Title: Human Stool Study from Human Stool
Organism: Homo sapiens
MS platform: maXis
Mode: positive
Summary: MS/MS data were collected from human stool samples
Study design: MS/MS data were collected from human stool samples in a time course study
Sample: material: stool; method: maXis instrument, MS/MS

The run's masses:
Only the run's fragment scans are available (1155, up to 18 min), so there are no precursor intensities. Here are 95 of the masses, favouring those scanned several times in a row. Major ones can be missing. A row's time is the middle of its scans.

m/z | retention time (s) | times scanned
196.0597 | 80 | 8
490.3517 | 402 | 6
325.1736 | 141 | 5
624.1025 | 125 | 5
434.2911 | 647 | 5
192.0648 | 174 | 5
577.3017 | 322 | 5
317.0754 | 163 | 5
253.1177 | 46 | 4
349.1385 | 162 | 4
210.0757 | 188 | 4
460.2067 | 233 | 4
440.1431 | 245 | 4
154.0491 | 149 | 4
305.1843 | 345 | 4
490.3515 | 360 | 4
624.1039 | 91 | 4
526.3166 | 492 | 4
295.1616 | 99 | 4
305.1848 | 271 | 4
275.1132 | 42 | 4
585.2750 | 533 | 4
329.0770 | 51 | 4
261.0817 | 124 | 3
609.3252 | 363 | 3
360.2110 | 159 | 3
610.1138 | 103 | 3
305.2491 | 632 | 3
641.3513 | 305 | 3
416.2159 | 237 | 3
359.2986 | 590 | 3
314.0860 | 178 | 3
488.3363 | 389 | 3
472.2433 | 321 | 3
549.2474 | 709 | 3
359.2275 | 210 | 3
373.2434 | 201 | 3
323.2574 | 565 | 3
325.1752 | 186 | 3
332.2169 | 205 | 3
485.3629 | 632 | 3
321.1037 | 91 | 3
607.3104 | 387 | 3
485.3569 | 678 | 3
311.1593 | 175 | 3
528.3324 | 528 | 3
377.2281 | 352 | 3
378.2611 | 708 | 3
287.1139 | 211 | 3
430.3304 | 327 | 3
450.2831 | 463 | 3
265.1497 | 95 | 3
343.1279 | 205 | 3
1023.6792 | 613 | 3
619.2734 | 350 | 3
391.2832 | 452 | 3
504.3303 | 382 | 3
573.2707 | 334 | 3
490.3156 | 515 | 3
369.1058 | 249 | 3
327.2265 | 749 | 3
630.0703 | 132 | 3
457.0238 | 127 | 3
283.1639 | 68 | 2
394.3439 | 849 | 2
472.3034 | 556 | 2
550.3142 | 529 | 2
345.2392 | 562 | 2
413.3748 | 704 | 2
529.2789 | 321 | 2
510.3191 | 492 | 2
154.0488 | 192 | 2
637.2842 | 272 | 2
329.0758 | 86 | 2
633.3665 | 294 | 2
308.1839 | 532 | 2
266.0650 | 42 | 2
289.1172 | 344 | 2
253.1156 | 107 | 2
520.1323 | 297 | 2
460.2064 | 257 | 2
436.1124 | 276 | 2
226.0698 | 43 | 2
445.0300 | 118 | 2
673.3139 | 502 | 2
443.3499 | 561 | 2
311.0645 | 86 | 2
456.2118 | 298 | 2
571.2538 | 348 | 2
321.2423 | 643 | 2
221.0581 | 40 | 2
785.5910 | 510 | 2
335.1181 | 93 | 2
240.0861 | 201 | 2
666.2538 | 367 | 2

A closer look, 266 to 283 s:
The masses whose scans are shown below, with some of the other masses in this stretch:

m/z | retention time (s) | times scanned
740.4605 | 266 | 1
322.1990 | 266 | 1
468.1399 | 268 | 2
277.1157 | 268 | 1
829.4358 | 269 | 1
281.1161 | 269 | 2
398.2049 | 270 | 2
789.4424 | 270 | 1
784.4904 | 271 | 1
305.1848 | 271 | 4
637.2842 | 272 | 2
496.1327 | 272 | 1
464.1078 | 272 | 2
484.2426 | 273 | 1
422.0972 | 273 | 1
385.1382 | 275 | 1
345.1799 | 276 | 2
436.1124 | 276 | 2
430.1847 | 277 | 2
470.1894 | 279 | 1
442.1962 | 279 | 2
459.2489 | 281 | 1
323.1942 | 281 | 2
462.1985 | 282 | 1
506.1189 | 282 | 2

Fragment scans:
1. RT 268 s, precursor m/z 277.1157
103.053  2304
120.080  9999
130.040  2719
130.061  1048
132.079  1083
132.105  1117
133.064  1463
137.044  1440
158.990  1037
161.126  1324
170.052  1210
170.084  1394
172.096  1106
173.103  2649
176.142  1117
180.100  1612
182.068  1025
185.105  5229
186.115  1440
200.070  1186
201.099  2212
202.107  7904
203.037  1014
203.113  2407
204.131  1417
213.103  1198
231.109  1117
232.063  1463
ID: Best ion formula, uncertain: C14H17N2O4+. This scan alone may not settle the call.
Annotated peaks: 103.053: C8H7+; 120.080: C8H10N+; 132.079: C9H10N+; 133.064: C9H9O+; 172.096: C8H14NO3+; 180.100: C10H14NO2+ loss of C4H3NO2; 185.105: C12H13N2+ loss of C2H4O4; 200.070: C12H10NO2+ loss of C2H7NO2; 201.099: C12H13N2O+ loss of C2H4O3

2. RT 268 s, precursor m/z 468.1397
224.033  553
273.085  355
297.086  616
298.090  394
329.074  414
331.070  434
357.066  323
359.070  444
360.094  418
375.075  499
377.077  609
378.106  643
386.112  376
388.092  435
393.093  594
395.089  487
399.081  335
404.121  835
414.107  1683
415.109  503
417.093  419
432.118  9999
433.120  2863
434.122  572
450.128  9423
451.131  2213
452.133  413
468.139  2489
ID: Mass differences fit H2O to 450.128, 2 H2O to 432.118, 3 H2O to 414.107. Formula: undetermined. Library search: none.

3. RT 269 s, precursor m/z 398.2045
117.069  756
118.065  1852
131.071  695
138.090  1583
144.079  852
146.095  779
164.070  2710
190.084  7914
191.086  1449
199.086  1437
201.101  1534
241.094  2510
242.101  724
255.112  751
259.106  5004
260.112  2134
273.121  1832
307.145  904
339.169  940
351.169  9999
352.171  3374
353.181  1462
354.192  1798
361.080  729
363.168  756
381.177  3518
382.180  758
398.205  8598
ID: C22H28N3O4+; most likely C22H27N3O4 as [M+H]+. No structure assigned. This scan alone may not settle the call.
Annotated peaks: 117.069: C9H9+; 118.065: C8H8N+; 138.090: C8H12NO+; 144.079: C10H10N+; 146.095: C10H12N+; 164.070: C9H10NO2+; 190.084: C11H12NO2+; 199.086: C12H11N2O+; 201.101: C12H13N2O+; 241.094: C14H13N2O2+; 255.112: C15H15N2O2+; 259.106: C14H15N2O3+; 273.121: C15H17N2O3+; 307.145: C19H19N2O2+ loss of C3H9NO2; 339.169: C20H23N2O3+ loss of C2H5NO; 351.169: C21H23N2O3+ loss of CH5NO; 353.181: C21H25N2O3+ loss of CH3NO; 363.168: C22H23N2O3+ loss of H2O + NH3; 381.177: C22H25N2O4+ loss of NH3; 398.205: precursor

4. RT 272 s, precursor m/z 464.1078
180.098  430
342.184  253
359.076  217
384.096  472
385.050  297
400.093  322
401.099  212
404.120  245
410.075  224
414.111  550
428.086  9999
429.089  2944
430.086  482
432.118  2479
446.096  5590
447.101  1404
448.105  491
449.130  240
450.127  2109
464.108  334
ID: Mass differences fit H2O to 446.096, 2 H2O to 428.086. Ranked ion formulas (unconfirmed): C20H19FN3O9+ 0.23. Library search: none.

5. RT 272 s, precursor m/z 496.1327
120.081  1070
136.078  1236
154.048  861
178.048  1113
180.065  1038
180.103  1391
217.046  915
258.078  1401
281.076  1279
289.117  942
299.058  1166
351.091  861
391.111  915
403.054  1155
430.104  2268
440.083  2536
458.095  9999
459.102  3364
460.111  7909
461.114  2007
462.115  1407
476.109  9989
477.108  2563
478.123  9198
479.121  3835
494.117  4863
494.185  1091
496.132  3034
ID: Mass differences fit H2O to 478.123, 2 H2O to 460.111. Small ions: 120.081 C8H10N+. Formula: undetermined. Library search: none.

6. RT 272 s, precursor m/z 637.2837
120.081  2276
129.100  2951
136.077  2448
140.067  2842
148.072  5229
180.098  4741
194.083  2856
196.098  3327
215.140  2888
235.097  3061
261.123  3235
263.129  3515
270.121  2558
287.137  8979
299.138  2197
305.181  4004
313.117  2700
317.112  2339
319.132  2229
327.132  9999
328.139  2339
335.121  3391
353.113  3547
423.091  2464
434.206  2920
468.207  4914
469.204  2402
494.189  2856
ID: C33H41N4O9+; most likely C33H40N4O9 as [M+H]+. No structure assigned. Class: Tetrapyrroles and derivatives. This scan alone may not settle the call.
Annotated peaks: 120.081: C8H10N+; 180.098: C5H14N3O4+; 235.097: C14H11N4+; 261.123: C14H17N2O3+; 270.121: C15H16N3O2+; 287.137: C16H19N2O3+; 299.138: C17H19N2O3+; 305.181: C12H25N4O5+; 313.117: C17H17N2O4+; 317.112: C16H17N2O5+; 319.132: C21H19O3+; 327.132: C18H19N2O4+; 328.139: C15H22NO7+; 423.091: C20H15N4O7+; 434.206: C25H28N3O4+; 469.204: C24H29N4O6+

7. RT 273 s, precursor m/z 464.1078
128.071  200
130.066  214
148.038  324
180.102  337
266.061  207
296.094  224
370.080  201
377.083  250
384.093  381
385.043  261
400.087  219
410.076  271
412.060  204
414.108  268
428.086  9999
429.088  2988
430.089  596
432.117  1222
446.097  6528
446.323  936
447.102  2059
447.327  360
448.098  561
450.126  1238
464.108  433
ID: Mass differences fit H2O to 446.097, 2 H2O to 428.086. Ranked ion formulas (unconfirmed): C20H19FN3O9+ 0.09. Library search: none.

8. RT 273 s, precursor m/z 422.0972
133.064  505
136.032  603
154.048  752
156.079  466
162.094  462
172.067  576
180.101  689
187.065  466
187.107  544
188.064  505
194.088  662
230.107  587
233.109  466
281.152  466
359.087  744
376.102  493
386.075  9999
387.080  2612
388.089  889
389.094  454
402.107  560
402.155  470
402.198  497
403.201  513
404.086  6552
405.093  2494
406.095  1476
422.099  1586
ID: Mass differences fit H2O to 404.086, 2 H2O to 386.075. Ranked ion formulas (unconfirmed): C21H16N3O7+ 0.41; C18H17FN3O8+ 0.21. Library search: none.

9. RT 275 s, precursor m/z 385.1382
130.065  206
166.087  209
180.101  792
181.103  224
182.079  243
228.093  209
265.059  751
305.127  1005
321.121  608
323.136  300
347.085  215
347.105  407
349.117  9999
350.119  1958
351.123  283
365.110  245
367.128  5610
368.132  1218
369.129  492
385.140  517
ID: Mass differences fit H2O to 367.128, 2 H2O to 349.117. Ranked ion formulas (unconfirmed): C18H20F3N2O4+ 0.24. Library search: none.

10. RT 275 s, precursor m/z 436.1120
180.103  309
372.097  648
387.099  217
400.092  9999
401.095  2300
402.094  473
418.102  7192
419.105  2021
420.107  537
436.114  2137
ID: Mass differences fit H2O to 418.102, 2 H2O to 400.092. Formula: undetermined. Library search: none.

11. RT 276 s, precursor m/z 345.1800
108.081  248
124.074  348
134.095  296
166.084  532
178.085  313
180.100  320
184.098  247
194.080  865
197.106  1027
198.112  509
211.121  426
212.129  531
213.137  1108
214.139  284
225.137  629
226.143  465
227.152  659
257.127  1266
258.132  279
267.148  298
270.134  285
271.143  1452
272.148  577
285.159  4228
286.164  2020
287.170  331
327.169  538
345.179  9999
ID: Tentatively CC1=NC(=Cc2[nH]c(C)c(CCC(=O)O)c2C)C(C)=C1CCC(=O)O (C19H24N2O4, [M+H]+). Class: Tetrapyrroles and derivatives.
Annotated peaks: 108.081: C7H10N+; 124.074: C7H10NO+; 134.095: C9H12N+; 166.084: C9H12NO2+; 178.085: C10H12NO2+; 180.100: C10H14NO2+; 194.080: C10H12NO3+; 197.106: C13H13N2+; 211.121: C14H15N2+; 213.137: C14H17N2+; 225.137: C15H17N2+; 226.143: C12H20NO3+; 227.152: C15H19N2+; 257.127: C15H17N2O2+ loss of C4H8O2; 267.148: C17H19N2O+ loss of C2H6O3; 271.143: C16H19N2O2+ loss of C3H6O2; 285.159: C17H21N2O2+ loss of C2H4O2; 327.169: C19H23N2O3+ loss of H2O; 345.179: precursor
Structure candidates for C19H24N2O4 [M+H]+, most likely first: CC1=NC(=Cc2[nH]c(C)c(CCC(=O)O)c2C)C(C)=C1CCC(=O)O, p=55%; CC1=NC(=Cc2[nH]c(C)c(CCC(=O)O)c2C)C(CCC(=O)O)=C1C (in silico), p=3%; none of these, p=42%

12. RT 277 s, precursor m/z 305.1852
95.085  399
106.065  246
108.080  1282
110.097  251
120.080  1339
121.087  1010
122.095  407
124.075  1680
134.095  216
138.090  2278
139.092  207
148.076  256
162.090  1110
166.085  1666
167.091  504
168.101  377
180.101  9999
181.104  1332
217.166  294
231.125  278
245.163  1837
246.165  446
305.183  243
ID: The ion is C17H25N2O3+.
Annotated peaks: 108.080: C7H10N+; 120.080: C8H10N+; 122.095: C8H12N+; 124.075: C7H10NO+; 138.090: C8H12NO+; 162.090: C10H12NO+; 166.085: C9H12NO2+; 180.101: C10H14NO2+; 245.163: C15H21N2O+ loss of C2H4O2; 305.183: precursor

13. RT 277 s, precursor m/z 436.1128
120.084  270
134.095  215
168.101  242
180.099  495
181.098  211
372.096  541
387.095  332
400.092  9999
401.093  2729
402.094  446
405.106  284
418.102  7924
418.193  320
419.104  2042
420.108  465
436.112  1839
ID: Mass differences fit H2O to 418.102, 2 H2O to 400.092. Formula: undetermined. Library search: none.

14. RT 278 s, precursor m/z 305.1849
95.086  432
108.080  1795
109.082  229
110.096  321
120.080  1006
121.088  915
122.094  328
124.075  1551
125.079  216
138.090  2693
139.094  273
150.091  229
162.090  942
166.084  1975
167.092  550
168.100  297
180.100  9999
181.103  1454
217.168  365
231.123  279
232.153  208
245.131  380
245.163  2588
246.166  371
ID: The ion is C17H25N2O3+.
Annotated peaks: 95.086: C7H11+; 108.080: C7H10N+; 120.080: C8H10N+; 124.075: C7H10NO+; 138.090: C8H12NO+; 162.090: C10H12NO+; 166.084: C9H12NO2+; 180.100: C10H14NO2+; 245.163: C15H21N2O+ loss of C2H4O2

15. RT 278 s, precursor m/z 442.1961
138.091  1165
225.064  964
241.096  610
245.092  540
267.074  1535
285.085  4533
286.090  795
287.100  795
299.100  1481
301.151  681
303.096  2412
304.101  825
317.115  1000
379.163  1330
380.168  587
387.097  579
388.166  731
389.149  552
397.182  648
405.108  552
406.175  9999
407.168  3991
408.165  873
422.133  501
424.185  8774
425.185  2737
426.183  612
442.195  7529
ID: C23H28N3O6+; most likely C23H27N3O6 as [M+H]+. No structure assigned.
Annotated peaks: 138.091: C8H12NO+; 225.064: C13H9N2O2+; 241.096: C14H13N2O2+; 245.092: C13H13N2O3+; 267.074: C15H11N2O3+; 285.085: C15H13N2O4+; 287.100: C15H15N2O4+; 299.100: C16H15N2O4+; 301.151: C17H21N2O3+; 303.096: C15H15N2O5+; 317.115: C21H17O3+; 379.163: C22H23N2O4+ loss of CH5NO2; 388.166: C23H22N3O3+ loss of 3 H2O; 389.149: C23H21N2O4+ loss of 2 H2O + NH3; 406.175: C23H24N3O4+ loss of 2 H2O; 424.185: C23H26N3O5+ loss of H2O; 442.195: precursor

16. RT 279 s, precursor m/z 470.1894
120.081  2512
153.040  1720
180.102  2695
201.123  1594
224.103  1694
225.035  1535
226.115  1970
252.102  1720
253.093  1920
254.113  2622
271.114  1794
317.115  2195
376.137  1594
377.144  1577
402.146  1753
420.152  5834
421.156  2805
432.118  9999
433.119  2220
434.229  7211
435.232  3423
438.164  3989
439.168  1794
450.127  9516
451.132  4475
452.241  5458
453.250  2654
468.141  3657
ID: Mass differences fit CH4O to 438.164. Small ions: 120.081 C8H10N+. Formula: undetermined. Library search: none.

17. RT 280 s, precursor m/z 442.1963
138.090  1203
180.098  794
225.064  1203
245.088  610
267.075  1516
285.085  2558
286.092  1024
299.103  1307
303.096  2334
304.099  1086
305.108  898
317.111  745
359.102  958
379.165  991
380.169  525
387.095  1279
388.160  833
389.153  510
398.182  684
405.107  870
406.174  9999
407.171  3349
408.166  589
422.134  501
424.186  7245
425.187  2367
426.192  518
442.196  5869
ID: C23H28N3O6+; most likely C23H27N3O6 as [M+H]+. No structure assigned.
Annotated peaks: 138.090: C8H12NO+; 180.098: C5H14N3O4+; 225.064: C13H9N2O2+; 267.075: C15H11N2O3+; 285.085: C15H13N2O4+; 303.096: C15H15N2O5+; 317.111: C16H17N2O5+; 379.165: C22H23N2O4+ loss of CH5NO2; 406.174: C23H24N3O4+ loss of 2 H2O; 424.186: C23H26N3O5+ loss of H2O; 442.196: precursor

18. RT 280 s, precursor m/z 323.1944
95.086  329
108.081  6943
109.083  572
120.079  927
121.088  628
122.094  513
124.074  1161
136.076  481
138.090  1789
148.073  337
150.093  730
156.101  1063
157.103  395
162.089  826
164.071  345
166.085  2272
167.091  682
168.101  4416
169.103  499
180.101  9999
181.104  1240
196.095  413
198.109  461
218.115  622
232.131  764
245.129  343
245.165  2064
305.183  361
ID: Best ion formula, uncertain: C17H27N2O4+.
Annotated peaks: 108.081: C7H10N+; 120.079: C8H10N+; 124.074: C7H10NO+; 136.076: C8H10NO+; 138.090: C8H12NO+; 156.101: C8H14NO2+; 162.089: C10H12NO+; 166.085: C9H12NO2+; 168.101: C9H14NO2+; 180.101: C10H14NO2+; 196.095: C10H14NO3+; 218.115: C13H16NO2+; 232.131: C14H18NO2+ loss of C3H9NO2; 245.165: C15H21N2O+ loss of C2H6O3

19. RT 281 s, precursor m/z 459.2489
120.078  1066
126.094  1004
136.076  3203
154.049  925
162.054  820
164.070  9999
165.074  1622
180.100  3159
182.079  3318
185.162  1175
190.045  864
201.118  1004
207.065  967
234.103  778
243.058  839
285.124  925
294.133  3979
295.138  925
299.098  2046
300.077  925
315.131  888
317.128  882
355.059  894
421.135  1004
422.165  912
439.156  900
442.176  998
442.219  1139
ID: Ranked ion formulas (unconfirmed): C25H35N2O6+ 0.26. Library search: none.

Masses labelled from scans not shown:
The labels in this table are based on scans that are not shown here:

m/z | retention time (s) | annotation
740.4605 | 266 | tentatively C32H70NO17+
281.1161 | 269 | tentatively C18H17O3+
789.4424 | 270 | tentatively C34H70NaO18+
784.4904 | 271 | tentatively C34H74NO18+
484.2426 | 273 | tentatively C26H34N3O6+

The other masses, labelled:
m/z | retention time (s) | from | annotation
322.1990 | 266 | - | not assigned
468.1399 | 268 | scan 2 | not assigned
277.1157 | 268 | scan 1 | tentatively C14H17N2O4+
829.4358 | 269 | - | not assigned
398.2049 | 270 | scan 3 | probably C22H27N3O4 [M+H]+
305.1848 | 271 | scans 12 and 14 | C17H25N2O3+
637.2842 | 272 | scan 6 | probably C33H40N4O9 [M+H]+
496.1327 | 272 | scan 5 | not assigned
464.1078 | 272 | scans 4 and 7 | not assigned
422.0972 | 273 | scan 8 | not assigned
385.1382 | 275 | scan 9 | not assigned
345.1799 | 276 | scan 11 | tentatively CC1=NC(=Cc2[nH]c(C)c(CCC(=O)O)c2C)C(C)=C1CCC(=O)O, C19H24N2O4 [M+H]+
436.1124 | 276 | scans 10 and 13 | not assigned
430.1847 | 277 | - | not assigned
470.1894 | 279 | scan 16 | not assigned
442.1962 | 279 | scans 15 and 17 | probably C23H27N3O6 [M+H]+
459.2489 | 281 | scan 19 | not assigned
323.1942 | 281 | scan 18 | tentatively C17H27N2O4+
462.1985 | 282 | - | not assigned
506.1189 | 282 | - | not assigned